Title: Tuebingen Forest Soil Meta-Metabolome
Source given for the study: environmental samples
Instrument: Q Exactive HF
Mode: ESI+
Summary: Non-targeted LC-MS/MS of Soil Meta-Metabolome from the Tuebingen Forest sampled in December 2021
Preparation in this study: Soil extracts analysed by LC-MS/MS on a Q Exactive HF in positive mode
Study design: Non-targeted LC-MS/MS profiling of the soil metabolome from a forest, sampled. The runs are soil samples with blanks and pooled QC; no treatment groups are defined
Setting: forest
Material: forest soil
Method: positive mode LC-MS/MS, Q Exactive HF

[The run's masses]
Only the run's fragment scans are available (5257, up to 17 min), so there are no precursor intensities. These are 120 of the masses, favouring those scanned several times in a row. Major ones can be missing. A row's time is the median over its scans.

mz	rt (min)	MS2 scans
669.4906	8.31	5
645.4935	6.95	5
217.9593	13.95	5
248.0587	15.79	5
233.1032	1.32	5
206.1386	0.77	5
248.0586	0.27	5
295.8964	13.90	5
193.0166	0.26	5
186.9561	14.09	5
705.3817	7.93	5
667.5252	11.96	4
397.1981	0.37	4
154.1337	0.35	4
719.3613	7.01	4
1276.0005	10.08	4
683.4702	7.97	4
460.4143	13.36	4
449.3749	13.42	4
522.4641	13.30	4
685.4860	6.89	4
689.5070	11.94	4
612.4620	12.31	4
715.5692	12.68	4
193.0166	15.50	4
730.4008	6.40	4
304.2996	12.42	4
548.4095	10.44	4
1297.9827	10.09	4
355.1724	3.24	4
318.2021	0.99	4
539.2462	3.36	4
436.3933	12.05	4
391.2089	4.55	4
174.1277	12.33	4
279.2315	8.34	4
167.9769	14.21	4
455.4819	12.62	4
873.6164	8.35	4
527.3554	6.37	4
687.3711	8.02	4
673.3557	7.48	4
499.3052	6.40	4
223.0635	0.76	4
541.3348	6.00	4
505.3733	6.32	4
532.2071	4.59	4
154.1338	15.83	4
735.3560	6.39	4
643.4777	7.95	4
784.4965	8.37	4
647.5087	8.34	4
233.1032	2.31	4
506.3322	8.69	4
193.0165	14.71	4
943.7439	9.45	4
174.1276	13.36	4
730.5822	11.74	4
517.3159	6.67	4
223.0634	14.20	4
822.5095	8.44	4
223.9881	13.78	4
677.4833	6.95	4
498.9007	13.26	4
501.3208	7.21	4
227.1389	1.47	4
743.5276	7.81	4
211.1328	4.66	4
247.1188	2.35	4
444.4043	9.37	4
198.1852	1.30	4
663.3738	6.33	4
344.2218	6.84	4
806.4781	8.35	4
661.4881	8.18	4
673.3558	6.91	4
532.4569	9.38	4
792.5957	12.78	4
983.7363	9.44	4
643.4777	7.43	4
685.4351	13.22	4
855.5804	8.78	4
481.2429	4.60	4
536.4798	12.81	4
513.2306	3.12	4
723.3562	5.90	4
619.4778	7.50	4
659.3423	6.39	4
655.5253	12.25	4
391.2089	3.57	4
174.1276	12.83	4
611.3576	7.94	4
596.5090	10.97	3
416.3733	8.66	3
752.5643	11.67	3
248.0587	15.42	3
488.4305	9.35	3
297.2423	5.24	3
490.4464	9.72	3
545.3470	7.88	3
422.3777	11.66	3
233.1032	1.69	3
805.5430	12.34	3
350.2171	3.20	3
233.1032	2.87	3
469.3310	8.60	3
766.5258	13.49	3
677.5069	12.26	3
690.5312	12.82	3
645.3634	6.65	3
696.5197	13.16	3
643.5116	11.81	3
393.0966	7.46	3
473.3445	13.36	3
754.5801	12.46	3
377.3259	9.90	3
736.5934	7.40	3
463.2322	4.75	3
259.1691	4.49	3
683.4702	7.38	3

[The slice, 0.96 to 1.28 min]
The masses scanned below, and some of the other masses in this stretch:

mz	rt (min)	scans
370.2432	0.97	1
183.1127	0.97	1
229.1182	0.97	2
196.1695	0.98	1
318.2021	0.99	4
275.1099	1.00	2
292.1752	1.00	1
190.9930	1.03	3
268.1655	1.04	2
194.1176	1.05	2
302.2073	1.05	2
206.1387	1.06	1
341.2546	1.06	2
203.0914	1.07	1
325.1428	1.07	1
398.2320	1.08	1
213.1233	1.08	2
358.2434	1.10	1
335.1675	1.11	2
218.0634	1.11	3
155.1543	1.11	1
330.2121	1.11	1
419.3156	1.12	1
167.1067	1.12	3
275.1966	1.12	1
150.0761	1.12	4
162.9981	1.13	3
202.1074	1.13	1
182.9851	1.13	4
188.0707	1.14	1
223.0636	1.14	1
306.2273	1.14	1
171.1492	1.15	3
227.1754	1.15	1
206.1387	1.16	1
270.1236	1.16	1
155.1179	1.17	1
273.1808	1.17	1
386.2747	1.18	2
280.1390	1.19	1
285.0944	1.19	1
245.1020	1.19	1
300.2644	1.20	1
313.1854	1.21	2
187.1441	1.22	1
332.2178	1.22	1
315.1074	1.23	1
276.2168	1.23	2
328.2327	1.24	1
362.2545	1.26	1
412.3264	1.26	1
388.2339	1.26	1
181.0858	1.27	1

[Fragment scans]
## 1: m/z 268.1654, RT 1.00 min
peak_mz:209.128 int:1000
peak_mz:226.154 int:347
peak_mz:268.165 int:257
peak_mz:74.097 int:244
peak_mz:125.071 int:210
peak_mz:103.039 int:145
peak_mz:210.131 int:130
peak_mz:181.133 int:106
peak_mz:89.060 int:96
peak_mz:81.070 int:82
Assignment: Ion formula probably C13H22N3O3+.
Peaks: m/z 268.165 C13H22N3O3+ (precursor); m/z 226.154 C11H20N3O2+ (loss of C2H2O); m/z 209.128 C11H17N2O2+ (loss of C2H5NO); m/z 181.133 C10H17N2O+ (loss of C3H5NO2); m/z 125.071 C6H9N2O+; m/z 103.039 C4H7O3+; m/z 81.070 C6H9+; m/z 74.097 C4H12N+

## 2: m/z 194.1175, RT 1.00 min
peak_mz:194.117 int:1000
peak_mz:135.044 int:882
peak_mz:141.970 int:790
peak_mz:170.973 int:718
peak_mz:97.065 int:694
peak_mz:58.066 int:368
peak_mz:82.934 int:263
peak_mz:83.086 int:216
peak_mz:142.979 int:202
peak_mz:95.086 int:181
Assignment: C11H16NO2+; most likely C11H15NO2 as [M+H]+. No structure assigned.
Peaks: m/z 194.117 C11H16NO2+ (precursor); m/z 135.044 C8H7O2+ (loss of C3H9N); m/z 97.065 C6H9O+ (loss of C5H7NO); m/z 95.086 C7H11+ (loss of C4H5NO2); m/z 83.086 C6H11+; m/z 58.066 C3H8N+

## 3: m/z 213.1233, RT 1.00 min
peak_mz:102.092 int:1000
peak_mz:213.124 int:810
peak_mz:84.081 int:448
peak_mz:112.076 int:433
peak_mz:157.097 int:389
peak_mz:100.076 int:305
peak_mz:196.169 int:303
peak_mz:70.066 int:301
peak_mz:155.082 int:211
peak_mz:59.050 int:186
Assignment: Composition C10H17N2O3+; not identified further.
Peaks: m/z 213.124 C10H17N2O3+ (precursor); m/z 157.097 C7H13N2O2+ (loss of C3H4O); m/z 155.082 C7H11N2O2+ (loss of C3H6O); m/z 112.076 C6H10NO+; m/z 102.092 C5H12NO+; m/z 100.076 C5H10NO+; m/z 84.081 C5H10N+; m/z 70.066 C4H8N+; m/z 59.050 C3H7O+

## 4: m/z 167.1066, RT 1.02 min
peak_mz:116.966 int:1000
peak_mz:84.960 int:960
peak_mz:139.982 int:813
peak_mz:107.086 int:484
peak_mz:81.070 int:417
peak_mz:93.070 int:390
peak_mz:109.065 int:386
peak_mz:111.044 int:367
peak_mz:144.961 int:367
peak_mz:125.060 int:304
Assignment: Precursor loses C3H6 to 125.060, C4H8 to 111.044, C2H4O2 to 107.086. Small ions: 125.060 C7H9O2+, 111.044 C6H7O2+, 109.065 C7H9O+, 107.086 C8H11+, 93.070 C7H9+, 81.070 C6H9+.

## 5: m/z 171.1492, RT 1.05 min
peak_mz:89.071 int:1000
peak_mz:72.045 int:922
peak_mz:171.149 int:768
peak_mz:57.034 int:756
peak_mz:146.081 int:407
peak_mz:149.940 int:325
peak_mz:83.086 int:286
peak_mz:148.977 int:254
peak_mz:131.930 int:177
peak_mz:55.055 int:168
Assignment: C9H19N2O+; most likely C9H18N2O as [M+H]+. No structure assigned.
Peaks: m/z 171.149 C9H19N2O+ (precursor); m/z 89.071 C3H9N2O+ (loss of C6H10); m/z 83.086 C6H11+ (loss of C3H8N2O); m/z 72.045 C3H6NO+ (loss of C6H13N); m/z 57.034 C3H5O+; m/z 55.055 C4H7+

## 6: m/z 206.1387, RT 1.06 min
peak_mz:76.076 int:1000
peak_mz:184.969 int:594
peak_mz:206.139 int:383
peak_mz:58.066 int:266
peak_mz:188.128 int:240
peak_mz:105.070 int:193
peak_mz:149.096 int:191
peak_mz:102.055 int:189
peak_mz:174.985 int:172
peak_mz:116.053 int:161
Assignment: Tentatively Dexpanthenol, CC(C)(CO)C(O)C(=O)NCCCO (C9H19NO4, [M+H]+). A better scan would help confirm this.
Candidates for C9H19NO4 [M+H]+, with the chance of each: Dexpanthenol, CC(C)(CO)C(O)C(=O)NCCCO, p=0.53; not listed, p=0.47
Peaks: m/z 206.139 C9H20NO4+ (precursor); m/z 188.128 C9H18NO3+ (loss of H2O); m/z 105.070 C8H9+; m/z 102.055 C4H8NO2+; m/z 76.076 C3H10NO+; m/z 58.066 C3H8N+

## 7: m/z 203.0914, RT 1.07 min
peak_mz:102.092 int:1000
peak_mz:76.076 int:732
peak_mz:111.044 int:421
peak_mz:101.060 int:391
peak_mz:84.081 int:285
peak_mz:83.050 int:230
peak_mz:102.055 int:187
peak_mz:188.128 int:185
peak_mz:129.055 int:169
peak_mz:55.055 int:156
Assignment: Small ions: 129.055 C6H9O3+, 111.044 C6H7O2+, 101.060 C5H9O2+, 83.050 C5H7O+.

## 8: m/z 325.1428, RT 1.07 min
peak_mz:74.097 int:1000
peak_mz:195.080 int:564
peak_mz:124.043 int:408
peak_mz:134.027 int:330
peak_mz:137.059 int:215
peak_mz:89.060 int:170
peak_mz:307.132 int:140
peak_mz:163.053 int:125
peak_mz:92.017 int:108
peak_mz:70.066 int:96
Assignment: Precursor loses H2O to 307.132. Small ions: 89.060 C4H9O2+. Often a marker: 89.060 (polyethylene glycol unit); isomers are possible.

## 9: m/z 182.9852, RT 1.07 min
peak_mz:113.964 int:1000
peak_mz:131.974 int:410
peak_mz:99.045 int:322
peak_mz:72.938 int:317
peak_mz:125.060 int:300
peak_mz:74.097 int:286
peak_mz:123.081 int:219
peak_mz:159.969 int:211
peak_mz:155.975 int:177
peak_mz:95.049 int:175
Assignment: Probably not a sample metabolite as such: iron adduct ion, FeC5H7N2O2+. A better scan would help confirm this.

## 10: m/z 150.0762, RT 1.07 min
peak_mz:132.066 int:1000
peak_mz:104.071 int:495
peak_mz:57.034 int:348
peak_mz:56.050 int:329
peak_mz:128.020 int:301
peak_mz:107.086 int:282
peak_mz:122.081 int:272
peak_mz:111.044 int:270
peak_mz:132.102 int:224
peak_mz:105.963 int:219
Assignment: C5H12NO4+; most likely C5H11NO4 as [M+H]+. No structure assigned. Some main peaks are unassigned, so the spectrum may be mixed.

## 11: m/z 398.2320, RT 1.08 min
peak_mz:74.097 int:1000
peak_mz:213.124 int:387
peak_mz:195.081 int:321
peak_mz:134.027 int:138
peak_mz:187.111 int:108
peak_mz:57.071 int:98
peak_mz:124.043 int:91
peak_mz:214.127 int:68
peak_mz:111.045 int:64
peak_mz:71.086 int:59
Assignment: Small ions: 74.097 C4H12N+, 71.086 C5H11+.

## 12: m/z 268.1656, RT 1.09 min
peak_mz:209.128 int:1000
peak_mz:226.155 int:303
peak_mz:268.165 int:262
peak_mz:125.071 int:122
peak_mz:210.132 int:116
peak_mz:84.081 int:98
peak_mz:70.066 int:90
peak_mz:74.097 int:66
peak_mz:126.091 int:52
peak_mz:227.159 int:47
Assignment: C13H22N3O3+; most likely C13H21N3O3 as [M+H]+. No structure assigned. Likely class: Carboxylic acids and derivatives.
Candidates for C13H21N3O3 [M+H]+, with the chance of each: CC(=O)NCCCCC1NC(=O)C2CCCN2C1=O (in silico), p=0.21; not listed, p=0.79
Peaks: m/z 268.165 C13H22N3O3+ (precursor); m/z 226.155 C11H20N3O2+ (loss of C2H2O); m/z 209.128 C11H17N2O2+ (loss of C2H5NO); m/z 126.091 C7H12NO+; m/z 125.071 C6H9N2O+; m/z 84.081 C5H10N+; m/z 74.097 C4H12N+; m/z 70.066 C4H8N+

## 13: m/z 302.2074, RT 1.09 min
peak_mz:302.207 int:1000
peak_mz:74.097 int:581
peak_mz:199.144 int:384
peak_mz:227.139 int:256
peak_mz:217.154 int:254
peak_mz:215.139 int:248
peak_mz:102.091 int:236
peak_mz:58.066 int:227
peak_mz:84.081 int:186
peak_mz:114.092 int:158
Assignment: Ion formula probably C14H28N3O4+.
Peaks: m/z 302.207 C14H28N3O4+ (precursor); m/z 227.139 C11H19N2O3+ (loss of C3H9NO); m/z 217.154 C10H21N2O3+ (loss of C4H7NO); m/z 215.139 C10H19N2O3+ (loss of C4H9NO); m/z 199.144 C10H19N2O2+; m/z 114.092 C6H12NO+; m/z 102.091 C5H12NO+; m/z 84.081 C5H10N+; m/z 74.097 C4H12N+; m/z 58.066 C3H8N+

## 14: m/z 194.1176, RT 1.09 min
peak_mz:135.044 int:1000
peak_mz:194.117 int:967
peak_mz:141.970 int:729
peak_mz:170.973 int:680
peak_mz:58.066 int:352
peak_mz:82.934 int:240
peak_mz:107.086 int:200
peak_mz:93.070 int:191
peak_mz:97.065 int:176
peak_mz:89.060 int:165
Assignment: Composition C11H16NO2+; not identified further.
Peaks: m/z 194.117 C11H16NO2+ (precursor); m/z 135.044 C8H7O2+ (loss of C3H9N); m/z 107.086 C8H11+ (loss of C3H5NO2); m/z 97.065 C6H9O+ (loss of C5H7NO); m/z 93.070 C7H9+; m/z 58.066 C3H8N+

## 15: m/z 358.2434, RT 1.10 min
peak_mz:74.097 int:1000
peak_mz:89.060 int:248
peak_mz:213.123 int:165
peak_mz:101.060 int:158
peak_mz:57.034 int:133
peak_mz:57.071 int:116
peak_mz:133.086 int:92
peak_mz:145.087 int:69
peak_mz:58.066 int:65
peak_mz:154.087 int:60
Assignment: Ion formula probably C15H36NO8+. Likely class: Organooxygen compounds. A better scan would help confirm this.
Peaks: m/z 154.087 C8H12NO2+; m/z 101.060 C5H9O2+; m/z 89.060 C4H9O2+; m/z 57.071 C4H9+; m/z 57.034 C3H5O+

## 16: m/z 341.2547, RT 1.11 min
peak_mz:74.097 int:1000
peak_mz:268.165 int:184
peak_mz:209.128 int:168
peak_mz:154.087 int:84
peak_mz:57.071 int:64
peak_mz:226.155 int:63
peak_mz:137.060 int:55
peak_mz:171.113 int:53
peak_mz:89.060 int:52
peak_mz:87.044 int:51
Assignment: Small ions: 171.113 C8H15N2O2+, 154.087 C8H12NO2+, 137.060 C8H9O2+, 89.060 C4H9O2+, 87.044 C4H7O2+.

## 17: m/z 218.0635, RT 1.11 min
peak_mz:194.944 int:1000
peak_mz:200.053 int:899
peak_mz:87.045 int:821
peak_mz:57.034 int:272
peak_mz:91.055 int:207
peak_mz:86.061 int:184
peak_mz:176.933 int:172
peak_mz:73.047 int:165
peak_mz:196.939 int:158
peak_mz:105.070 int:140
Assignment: Composition C6H13NNaO6+; not identified further. This ion alone may not settle the call.
Peaks: m/z 200.053 C6H11NNaO5+ (loss of H2O); m/z 87.045 C4H7O2+; m/z 86.061 C4H8NO+; m/z 57.034 C3H5O+

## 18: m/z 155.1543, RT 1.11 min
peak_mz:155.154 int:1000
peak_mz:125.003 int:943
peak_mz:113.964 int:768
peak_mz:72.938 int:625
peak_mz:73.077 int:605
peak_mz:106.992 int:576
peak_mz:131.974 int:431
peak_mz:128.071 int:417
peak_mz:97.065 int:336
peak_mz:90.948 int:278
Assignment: Ion formula probably C9H19N2+. The call may need more than this one scan. Some main peaks are unassigned, so the spectrum may be mixed.

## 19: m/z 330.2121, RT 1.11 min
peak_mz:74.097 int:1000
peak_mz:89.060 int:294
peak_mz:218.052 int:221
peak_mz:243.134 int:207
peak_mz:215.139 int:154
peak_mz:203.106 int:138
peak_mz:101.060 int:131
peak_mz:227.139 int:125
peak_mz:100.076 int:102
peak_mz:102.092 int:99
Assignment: Ion formula probably C13H32NO8+. This ion alone may not settle the call.
Peaks: m/z 101.060 C5H9O2+; m/z 89.060 C4H9O2+

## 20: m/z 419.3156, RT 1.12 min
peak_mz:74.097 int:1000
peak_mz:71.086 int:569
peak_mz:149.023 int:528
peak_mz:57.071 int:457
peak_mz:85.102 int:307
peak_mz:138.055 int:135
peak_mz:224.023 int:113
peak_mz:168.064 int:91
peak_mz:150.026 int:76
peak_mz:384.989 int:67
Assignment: C26H43O4+; most likely C26H42O4 as [M+H]+. No structure assigned. Likely class: Benzene and substituted derivatives.
Peaks: m/z 149.023 C8H5O3+; m/z 85.102 C6H13+; m/z 71.086 C5H11+; m/z 57.071 C4H9+

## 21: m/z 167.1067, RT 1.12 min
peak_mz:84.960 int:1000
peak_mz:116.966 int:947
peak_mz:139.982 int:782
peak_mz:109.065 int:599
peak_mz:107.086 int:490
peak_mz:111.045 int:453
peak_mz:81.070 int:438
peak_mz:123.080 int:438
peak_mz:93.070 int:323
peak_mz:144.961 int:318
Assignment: Precursor loses C4H8 to 111.045, C2H4O2 to 107.086. Small ions: 123.080 C8H11O+, 111.045 C6H7O2+, 109.065 C7H9O+, 107.086 C8H11+, 93.070 C7H9+.

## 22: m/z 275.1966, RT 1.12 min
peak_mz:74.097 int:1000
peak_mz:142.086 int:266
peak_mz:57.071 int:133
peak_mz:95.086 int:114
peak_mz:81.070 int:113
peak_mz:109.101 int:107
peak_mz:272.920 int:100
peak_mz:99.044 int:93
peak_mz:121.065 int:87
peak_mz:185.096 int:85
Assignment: Ion formula probably C13H27N2O4+. This ion alone may not settle the call.
Peaks: m/z 142.086 C7H12NO2+; m/z 121.065 C8H9O+; m/z 109.101 C8H13+; m/z 99.044 C5H7O2+; m/z 95.086 C7H11+; m/z 81.070 C6H9+; m/z 74.097 C4H12N+; m/z 57.071 C4H9+

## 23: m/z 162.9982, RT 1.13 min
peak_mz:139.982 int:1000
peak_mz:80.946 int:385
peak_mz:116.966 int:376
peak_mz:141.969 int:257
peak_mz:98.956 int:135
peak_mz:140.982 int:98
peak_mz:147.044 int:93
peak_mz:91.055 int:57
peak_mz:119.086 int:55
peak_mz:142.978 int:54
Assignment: Likely inorganic or metal-containing ion.

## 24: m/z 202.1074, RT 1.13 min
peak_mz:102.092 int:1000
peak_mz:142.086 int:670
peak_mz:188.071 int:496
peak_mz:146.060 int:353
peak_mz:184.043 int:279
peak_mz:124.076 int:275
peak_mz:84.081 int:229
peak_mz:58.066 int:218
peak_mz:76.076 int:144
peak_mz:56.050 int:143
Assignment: C9H16NO4+; most likely C9H15NO4 as [M+H]+. No structure assigned.
Peaks: m/z 142.086 C7H12NO2+ (loss of C2H4O2); m/z 124.076 C7H10NO+ (loss of C2H6O3); m/z 102.092 C5H12NO+; m/z 84.081 C5H10N+; m/z 76.076 C3H10NO+; m/z 58.066 C3H8N+; m/z 56.050 C3H6N+

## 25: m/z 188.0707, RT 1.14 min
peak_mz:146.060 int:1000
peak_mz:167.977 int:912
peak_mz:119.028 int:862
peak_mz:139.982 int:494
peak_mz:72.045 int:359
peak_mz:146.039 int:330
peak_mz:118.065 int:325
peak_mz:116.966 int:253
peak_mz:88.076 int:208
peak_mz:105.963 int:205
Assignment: Ion formula probably C11H10NO2+. Some main peaks are unassigned, so the spectrum may be mixed.

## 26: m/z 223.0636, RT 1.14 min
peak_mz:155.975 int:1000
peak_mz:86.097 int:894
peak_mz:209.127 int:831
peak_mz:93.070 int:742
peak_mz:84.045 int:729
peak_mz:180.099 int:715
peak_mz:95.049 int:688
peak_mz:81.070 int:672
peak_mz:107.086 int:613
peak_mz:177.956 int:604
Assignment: Likely inorganic or metal-containing ion. A better scan would help confirm this.

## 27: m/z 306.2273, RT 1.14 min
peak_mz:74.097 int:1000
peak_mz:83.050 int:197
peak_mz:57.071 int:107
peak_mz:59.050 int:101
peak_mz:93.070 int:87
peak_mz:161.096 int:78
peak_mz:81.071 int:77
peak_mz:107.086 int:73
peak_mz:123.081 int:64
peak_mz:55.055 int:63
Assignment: Ion formula probably C15H32NO5+.
Peaks: m/z 161.096 C11H13O+; m/z 123.081 C8H11O+; m/z 107.086 C8H11+; m/z 93.070 C7H9+; m/z 83.050 C5H7O+; m/z 81.071 C6H9+; m/z 74.097 C4H12N+; m/z 59.050 C3H7O+; m/z 57.071 C4H9+; m/z 55.055 C4H7+

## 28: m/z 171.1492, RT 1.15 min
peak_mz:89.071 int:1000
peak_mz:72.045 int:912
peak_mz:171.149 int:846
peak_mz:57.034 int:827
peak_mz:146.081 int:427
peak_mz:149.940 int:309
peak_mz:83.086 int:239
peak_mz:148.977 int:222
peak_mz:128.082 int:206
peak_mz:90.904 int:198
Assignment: C9H19N2O+; most likely C9H18N2O as [M+H]+. No structure assigned.
Peaks: m/z 171.149 C9H19N2O+ (precursor); m/z 89.071 C3H9N2O+ (loss of C6H10); m/z 83.086 C6H11+ (loss of C3H8N2O); m/z 72.045 C3H6NO+ (loss of C6H13N); m/z 57.034 C3H5O+

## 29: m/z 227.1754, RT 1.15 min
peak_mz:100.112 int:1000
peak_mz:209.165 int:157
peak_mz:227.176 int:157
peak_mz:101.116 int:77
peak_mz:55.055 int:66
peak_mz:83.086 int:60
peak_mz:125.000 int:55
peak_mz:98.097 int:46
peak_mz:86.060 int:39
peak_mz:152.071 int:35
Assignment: Composition C12H23N2O2+; not identified further. A better scan would help confirm this.
Peaks: m/z 227.176 C12H23N2O2+ (precursor); m/z 209.165 C12H21N2O+ (loss of H2O); m/z 100.112 C6H14N+; m/z 98.097 C6H12N+; m/z 83.086 C6H11+; m/z 55.055 C4H7+

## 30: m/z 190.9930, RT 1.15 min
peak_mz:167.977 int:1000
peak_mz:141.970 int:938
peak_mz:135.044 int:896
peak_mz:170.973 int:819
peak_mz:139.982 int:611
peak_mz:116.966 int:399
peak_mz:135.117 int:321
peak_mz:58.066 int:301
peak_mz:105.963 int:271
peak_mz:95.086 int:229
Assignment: Likely inorganic or metal-containing ion. A better scan would help confirm this.

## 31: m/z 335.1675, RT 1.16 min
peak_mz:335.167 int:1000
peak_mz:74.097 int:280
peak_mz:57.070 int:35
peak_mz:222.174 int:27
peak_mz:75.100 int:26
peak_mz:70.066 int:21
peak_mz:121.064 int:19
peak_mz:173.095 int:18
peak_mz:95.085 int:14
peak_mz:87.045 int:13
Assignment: Ion formula probably C13H28NaO8+. This ion alone may not settle the call.

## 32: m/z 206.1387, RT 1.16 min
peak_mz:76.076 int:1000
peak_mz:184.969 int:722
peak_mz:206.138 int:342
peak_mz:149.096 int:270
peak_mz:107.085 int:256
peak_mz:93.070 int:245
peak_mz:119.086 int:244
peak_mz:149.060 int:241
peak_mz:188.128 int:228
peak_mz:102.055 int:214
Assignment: Tentatively Dexpanthenol, CC(C)(CO)C(O)C(=O)NCCCO (C9H19NO4, [M+H]+).
Candidates for C9H19NO4 [M+H]+, with the chance of each: Dexpanthenol, CC(C)(CO)C(O)C(=O)NCCCO, p=0.57; not listed, p=0.43
Peaks: m/z 206.138 C9H20NO4+ (precursor); m/z 188.128 C9H18NO3+ (loss of H2O); m/z 107.085 C8H11+; m/z 102.055 C4H8NO2+; m/z 93.070 C7H9+; m/z 76.076 C3H10NO+

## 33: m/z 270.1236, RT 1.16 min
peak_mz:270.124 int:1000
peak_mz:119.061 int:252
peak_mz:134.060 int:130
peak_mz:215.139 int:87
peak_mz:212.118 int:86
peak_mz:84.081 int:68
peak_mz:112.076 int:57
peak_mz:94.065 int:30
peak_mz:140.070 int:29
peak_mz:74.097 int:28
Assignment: Small ions: 140.070 C7H10NO2+, 119.061 C7H7N2+, 94.065 C6H8N+, 84.081 C5H10N+, 74.097 C4H12N+. Often a marker: 84.081 (lysine or pipecolate immonium); isomers are possible.

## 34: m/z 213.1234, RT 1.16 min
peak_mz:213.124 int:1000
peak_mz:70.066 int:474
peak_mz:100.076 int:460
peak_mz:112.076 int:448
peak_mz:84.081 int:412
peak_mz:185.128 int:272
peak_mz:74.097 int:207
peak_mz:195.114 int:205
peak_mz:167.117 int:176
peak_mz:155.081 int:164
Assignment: Tentatively Butabarbital, CCC(C)C1(CC)C(=O)N=C(O)NC1=O (C10H16N2O3, [M+H]+).
Candidates for C10H16N2O3 [M+H]+, with the chance of each: Butabarbital, CCC(C)C1(CC)C(=O)N=C(O)NC1=O, p=0.61; not listed, p=0.39
Peaks: m/z 213.124 C10H17N2O3+ (precursor); m/z 195.114 C10H15N2O2+ (loss of H2O); m/z 185.128 C9H17N2O2+ (loss of CO); m/z 167.117 C9H15N2O+ (loss of CH2O2); m/z 155.081 C7H11N2O2+ (loss of C3H6O); m/z 112.076 C6H10NO+; m/z 100.076 C5H10NO+; m/z 84.081 C5H10N+; m/z 74.097 C4H12N+; m/z 70.066 C4H8N+

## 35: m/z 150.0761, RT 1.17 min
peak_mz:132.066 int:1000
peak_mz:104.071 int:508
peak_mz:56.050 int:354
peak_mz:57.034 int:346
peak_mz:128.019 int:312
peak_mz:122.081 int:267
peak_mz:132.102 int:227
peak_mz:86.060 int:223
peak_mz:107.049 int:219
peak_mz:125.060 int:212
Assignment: C5H12NO4+; most likely C5H11NO4 as [M+H]+. No structure assigned.

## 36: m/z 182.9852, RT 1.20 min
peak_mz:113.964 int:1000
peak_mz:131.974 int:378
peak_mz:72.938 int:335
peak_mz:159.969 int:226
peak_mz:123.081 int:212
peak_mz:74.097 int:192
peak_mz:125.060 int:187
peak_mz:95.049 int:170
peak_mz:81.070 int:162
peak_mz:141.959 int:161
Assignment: Probably not a sample metabolite as such: iron adduct ion, FeC5H7N2O2+. A better scan would help confirm this.

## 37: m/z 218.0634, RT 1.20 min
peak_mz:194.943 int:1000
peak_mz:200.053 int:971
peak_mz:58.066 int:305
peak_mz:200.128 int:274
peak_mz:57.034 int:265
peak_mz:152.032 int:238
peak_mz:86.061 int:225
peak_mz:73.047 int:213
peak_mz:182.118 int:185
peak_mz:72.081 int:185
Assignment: Composition C6H13NNaO6+; not identified further. This ion alone may not settle the call. Some main peaks are unassigned, so the spectrum may be mixed.

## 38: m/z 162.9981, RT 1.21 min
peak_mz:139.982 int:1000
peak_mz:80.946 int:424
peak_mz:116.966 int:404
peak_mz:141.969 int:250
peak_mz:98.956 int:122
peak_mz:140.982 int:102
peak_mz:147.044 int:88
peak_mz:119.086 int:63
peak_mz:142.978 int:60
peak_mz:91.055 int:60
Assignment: Likely inorganic or metal-containing ion. A better scan would help confirm this.

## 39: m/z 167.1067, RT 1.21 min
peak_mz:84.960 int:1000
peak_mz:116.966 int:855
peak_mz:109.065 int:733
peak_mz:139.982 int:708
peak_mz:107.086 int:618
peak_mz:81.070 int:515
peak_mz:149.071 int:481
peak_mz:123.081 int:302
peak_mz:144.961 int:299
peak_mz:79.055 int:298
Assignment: C10H15O2+; most likely C10H14O2 as [M+H]+. No structure assigned.
Peaks: m/z 123.081 C8H11O+ (loss of C2H4O); m/z 109.065 C7H9O+ (loss of C3H6O); m/z 107.086 C8H11+ (loss of C2H4O2); m/z 81.070 C6H9+ (loss of C4H6O2); m/z 79.055 C6H7+ (loss of C4H8O2)

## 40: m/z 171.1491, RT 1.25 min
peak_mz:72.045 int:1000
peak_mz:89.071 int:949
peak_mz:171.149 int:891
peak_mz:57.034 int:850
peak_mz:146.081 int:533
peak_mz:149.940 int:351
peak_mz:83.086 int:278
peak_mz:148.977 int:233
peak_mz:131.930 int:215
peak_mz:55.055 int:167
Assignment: C9H19N2O+; most likely C9H18N2O as [M+H]+. No structure assigned.
Peaks: m/z 171.149 C9H19N2O+ (precursor); m/z 89.071 C3H9N2O+ (loss of C6H10); m/z 83.086 C6H11+ (loss of C3H8N2O); m/z 72.045 C3H6NO+ (loss of C6H13N); m/z 57.034 C3H5O+; m/z 55.055 C4H7+

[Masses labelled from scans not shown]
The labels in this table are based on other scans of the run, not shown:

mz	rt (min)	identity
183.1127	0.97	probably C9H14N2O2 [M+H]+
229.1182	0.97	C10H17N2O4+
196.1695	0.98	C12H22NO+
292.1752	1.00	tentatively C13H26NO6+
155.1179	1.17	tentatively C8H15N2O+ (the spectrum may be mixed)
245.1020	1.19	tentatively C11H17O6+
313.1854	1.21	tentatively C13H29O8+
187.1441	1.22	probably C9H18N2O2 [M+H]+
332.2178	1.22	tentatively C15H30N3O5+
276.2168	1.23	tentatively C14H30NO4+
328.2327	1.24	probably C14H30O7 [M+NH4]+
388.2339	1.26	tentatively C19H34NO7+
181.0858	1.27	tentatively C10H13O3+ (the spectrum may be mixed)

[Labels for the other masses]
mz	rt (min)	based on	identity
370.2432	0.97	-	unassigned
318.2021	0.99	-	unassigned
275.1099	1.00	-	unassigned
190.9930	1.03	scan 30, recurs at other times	probably an inorganic or metal-containing ion (perhaps background, or a peak's tail)
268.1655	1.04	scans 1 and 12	probably C13H21N3O3 [M+H]+
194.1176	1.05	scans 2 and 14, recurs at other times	probably C11H15NO2 [M+H]+ (perhaps background, or a peak's tail)
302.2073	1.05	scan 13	tentatively C14H28N3O4+
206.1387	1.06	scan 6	tentatively Dexpanthenol, C9H19NO4 [M+H]+
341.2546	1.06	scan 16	unassigned
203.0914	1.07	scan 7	unassigned
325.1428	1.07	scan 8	unassigned
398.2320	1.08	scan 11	unassigned
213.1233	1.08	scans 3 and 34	tentatively Butabarbital, C10H16N2O3 [M+H]+
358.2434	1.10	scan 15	tentatively C15H36NO8+
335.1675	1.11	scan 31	tentatively C13H28NaO8+, in a PEG-type series, so probably a contaminant
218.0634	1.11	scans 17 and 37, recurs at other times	probably C6H13NNaO6+ (perhaps background, or a peak's tail)
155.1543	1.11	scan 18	tentatively C9H19N2+ (the spectrum may be mixed)
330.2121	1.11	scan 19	tentatively C13H32NO8+
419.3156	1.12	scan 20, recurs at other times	probably C26H42O4 [M+H]+ (perhaps background, or a peak's tail)
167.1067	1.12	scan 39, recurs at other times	probably C10H14O2 [M+H]+ (perhaps background, or a peak's tail)
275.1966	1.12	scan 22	tentatively C13H27N2O4+
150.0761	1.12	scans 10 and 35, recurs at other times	probably C5H11NO4 [M+H]+ (the spectrum may be mixed) (perhaps background, or a peak's tail)
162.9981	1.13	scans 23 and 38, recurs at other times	probably an inorganic or metal-containing ion (perhaps background, or a peak's tail)
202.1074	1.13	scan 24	probably C9H15NO4 [M+H]+
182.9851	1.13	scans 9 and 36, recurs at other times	probably an iron adduct ion (perhaps background, or a peak's tail)
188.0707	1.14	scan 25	tentatively C11H10NO2+ (the spectrum may be mixed)
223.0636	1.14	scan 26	probably an inorganic or metal-containing ion
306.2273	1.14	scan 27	tentatively C15H32NO5+
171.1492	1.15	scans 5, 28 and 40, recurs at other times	probably C9H18N2O [M+H]+ (perhaps background, or a peak's tail)
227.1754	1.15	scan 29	probably C12H23N2O2+
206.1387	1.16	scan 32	tentatively Dexpanthenol, C9H19NO4 [M+H]+
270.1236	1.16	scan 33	unassigned
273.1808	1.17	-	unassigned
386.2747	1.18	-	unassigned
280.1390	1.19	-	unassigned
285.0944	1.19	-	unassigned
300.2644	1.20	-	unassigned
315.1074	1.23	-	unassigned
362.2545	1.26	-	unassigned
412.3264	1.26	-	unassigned